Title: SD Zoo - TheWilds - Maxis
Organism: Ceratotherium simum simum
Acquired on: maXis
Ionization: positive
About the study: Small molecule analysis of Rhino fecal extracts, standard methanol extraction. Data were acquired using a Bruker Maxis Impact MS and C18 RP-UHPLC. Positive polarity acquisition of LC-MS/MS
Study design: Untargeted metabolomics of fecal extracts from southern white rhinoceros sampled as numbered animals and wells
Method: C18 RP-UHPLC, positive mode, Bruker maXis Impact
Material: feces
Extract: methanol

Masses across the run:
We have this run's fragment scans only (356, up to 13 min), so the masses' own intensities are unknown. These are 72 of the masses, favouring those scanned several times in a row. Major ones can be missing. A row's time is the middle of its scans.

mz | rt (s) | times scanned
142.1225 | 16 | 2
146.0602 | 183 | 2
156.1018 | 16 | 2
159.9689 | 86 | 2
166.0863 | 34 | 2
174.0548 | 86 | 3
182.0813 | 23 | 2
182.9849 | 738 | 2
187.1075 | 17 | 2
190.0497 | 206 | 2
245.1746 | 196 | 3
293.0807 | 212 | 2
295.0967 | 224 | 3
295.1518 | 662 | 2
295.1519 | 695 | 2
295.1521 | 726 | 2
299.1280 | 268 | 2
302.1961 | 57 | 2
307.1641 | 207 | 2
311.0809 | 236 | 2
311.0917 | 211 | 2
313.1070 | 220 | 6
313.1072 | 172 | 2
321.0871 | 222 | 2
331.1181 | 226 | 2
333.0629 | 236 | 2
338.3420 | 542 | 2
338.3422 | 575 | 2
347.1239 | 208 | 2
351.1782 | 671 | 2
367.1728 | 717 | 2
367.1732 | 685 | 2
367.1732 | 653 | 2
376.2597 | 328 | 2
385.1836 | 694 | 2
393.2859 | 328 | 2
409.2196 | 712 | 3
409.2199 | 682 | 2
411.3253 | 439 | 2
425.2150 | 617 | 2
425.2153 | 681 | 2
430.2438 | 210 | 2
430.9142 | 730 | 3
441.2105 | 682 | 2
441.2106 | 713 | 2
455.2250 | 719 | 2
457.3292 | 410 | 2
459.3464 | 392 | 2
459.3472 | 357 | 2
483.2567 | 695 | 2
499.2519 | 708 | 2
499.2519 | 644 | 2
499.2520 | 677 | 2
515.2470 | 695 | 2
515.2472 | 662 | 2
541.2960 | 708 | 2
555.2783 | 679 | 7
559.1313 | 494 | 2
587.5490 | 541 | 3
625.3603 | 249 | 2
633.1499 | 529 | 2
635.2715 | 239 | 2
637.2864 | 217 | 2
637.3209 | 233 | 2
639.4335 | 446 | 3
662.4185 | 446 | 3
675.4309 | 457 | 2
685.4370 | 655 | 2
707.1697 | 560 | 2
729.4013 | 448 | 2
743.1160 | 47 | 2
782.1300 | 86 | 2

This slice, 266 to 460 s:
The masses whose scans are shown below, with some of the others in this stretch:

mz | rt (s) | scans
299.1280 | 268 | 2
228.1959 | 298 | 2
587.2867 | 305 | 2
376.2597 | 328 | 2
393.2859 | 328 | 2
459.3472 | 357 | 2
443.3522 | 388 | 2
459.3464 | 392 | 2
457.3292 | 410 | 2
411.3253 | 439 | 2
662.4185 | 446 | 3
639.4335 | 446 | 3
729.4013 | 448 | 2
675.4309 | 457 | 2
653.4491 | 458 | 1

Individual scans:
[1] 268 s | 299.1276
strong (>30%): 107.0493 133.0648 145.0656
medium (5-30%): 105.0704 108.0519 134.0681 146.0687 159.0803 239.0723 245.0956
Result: [M+H]+ of C18H18O4, probably Enterolactone, O=C1OCC(Cc2cccc(O)c2)C1Cc1cccc(O)c1. (p = 0.87). Class: Furanoid lignans.
Chance of each structure for C18H18O4 [M+H]+: Enterolactone, O=C1OCC(Cc2cccc(O)c2)C1Cc1cccc(O)c1 (0.87) | none of these (0.13)
Peak formulas, by exact mass: 105.0704: C8H9+ | 107.0493: C7H7O+ (*Cc1cccc(O)c1) | 133.0648: C9H9O+ | 145.0656: C10H9O+ | 159.0803: C11H11O+ | 245.0956: C18H13O+

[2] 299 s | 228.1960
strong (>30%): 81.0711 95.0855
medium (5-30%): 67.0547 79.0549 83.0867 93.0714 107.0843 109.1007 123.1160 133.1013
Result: Ion formula C13H26NO2+; adduct and structure open. (p = 1.00).
Peak formulas, by exact mass: 67.0547: C5H7+ | 79.0549: C6H7+ | 95.0855: C7H11+ | 109.1007: C8H13+ | 123.1160: C9H15+ | 133.1013: C10H13+

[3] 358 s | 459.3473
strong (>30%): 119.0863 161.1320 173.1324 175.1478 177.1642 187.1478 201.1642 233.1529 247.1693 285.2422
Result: Likely formula C29H46O4 ([M+H]+, ion C29H47O4+). (p = 0.97). Class: Prenol lipids.
Peak formulas, by exact mass: 119.0863: C9H11+ | 161.1320: C12H17+ | 173.1324: C13H17+ | 175.1478: C13H19+ | 177.1642: C13H21+ | 187.1478: C14H19+ | 201.1642: C15H21+ | 233.1529: C15H21O2+ | 247.1693: C16H23O2+ | 285.2422: C17H33O3+

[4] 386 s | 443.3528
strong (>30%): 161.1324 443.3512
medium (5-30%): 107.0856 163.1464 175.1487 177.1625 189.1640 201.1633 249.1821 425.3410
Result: Ion formula C29H47O3+; adduct and structure open. (p = 0.99).
Chance of each structure for C29H46O3 [M+H]+: CC1(C)CCC2C(=O)CC3(C)C(=CCC4C5(C)CCC(O)C(C)(CO)C5CCC43C)C2C1 (in silico) (0.07) | CC(=O)C1CCC2(CO)CCC3(C)C(CCC4C5(C)CCC(=O)C(C)(C)C5CCC43C)C12 (0.04) | none of these (0.89)
Peak formulas, by exact mass: 107.0856: C8H11+ | 161.1324: C12H17+ | 175.1487: C13H19+ | 189.1640: C14H21+ | 201.1633: C15H21+ | 425.3410: C29H45O2+ | 443.3512: C29H47O3+ (precursor)

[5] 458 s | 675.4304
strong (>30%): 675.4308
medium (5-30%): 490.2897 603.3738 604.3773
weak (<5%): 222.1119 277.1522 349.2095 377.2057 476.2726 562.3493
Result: Likely formula C34H60N4O8 ([M+Na]+, ion C34H60N4NaO8+). (p = 0.97). Class: Peptidomimetics.
Chance of each structure for C34H60N4O8 [M+Na]+: CC(C)CC1NC(=O)C(C(C)C)NC(=O)C(C(C)C)OC(=O)C(CC(C)C)N(C)C(=O)C(C(C)C)NC(=O)C(CC(C)C)OC1=O (0.06) | Sporidesmolide II, CCC(C)C1N=C(O)C(C(C)C)OC(=O)C(CC(C)C)N(C)C(=O)C(C(C)C)N=C(O)C(C(C)C)OC(=O)C(CC(C)C)N=C1O (0.05) | CC(C)CC1C(=O)OC(C(C)C)C(=O)NC(C(C)C)C(=O)N(C)C(CC(C)C)C(=O)OC(C(C)C)C(=O)NC(C(C)C)C(=O)N1C (in silico) (0.04) | CCC(C)C1C(=O)OC(C(C)C)C(=O)NC(C(C)C)C(=O)N(C)C(CC(C)C)C(=O)OC(C(C)C)C(=O)NC(C(C)C)C(=O)N1C (in silico) (0.03) | none of these (0.82)
Peak formulas, by exact mass: 222.1119: C12H16NO3+ | 277.1522: C13H22N2NaO3+ | 675.4308: C34H60N4NaO8+ (precursor)

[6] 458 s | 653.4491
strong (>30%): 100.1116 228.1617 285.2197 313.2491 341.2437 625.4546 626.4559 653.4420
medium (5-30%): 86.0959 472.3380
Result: Comes out with scan 5, and the two masses fit one molecule, C34H60N4O8, as [M+Na]+ there and [M+H]+ here. Tentatively Sporidesmolide II, CCC(C)C1N=C(O)C(C(C)C)OC(=O)C(CC(C)C)N(C)C(=O)C(C(C)C)N=C(O)C(C(C)C)OC(=O)C(CC(C)C)N=C1O or a related isomer (C34H60N4O8, [M+H]+). (p = 0.52). Class: Peptidomimetics.
Chance of each structure for C34H60N4O8 [M+H]+: Sporidesmolide II, CCC(C)C1N=C(O)C(C(C)C)OC(=O)C(CC(C)C)N(C)C(=O)C(C(C)C)N=C(O)C(C(C)C)OC(=O)C(CC(C)C)N=C1O (0.41) | CC(C)CC1NC(=O)C(C(C)C)NC(=O)C(C(C)C)OC(=O)C(CC(C)C)N(C)C(=O)C(C(C)C)NC(=O)C(CC(C)C)OC1=O (0.10) | none of these (0.49)
Peak formulas, by exact mass: 86.0959: C5H12N+ | 100.1116: C6H14N+ | 228.1617: C15H20N2+• | 313.2491: C17H33N2O3+ | 341.2437: C18H33N2O4+ | 472.3380: C24H46N3O6+ | 625.4546: C33H61N4O7+ | 653.4420: C34H61N4O8+ (precursor)

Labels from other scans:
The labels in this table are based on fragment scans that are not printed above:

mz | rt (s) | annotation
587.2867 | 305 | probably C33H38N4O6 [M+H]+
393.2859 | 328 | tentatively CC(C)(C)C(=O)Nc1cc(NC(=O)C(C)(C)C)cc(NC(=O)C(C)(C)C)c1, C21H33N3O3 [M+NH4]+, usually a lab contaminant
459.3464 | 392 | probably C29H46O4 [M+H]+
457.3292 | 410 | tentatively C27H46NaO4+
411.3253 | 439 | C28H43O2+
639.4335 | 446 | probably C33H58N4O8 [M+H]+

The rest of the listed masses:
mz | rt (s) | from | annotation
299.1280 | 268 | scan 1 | likely Enterolactone, C18H18O4 [M+H]+
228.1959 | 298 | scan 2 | C13H26NO2+
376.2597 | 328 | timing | probably [M+H]+ of the molecule that gives 393.2859 (C21H33N3O3), usually a lab contaminant
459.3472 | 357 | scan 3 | probably C29H46O4 [M+H]+
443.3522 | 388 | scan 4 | C29H47O3+
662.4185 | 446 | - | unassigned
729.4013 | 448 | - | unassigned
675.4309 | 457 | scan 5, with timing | probably [M+Na]+ of the molecule that gives 653.4491 (tentatively Sporidesmolide II or an isomer)
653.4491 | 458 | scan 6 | tentatively Sporidesmolide II or an isomer, C34H60N4O8 [M+H]+

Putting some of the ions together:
- At 328 s, 2 masses probably come from one molecule, tentatively CC(C)(C)C(=O)Nc1cc(NC(=O)C(C)(C)C)cc(NC(=O)C(C)(C)C)c1 (C21H33N3O3), usually a lab contaminant: 393.2859 [M+NH4]+ and 376.2597 [M+H]+.
- At 458 s, 2 masses probably come from one molecule, tentatively Sporidesmolide II or an isomer (C34H60N4O8): 653.4491 [M+H]+ and 675.4309 [M+Na]+.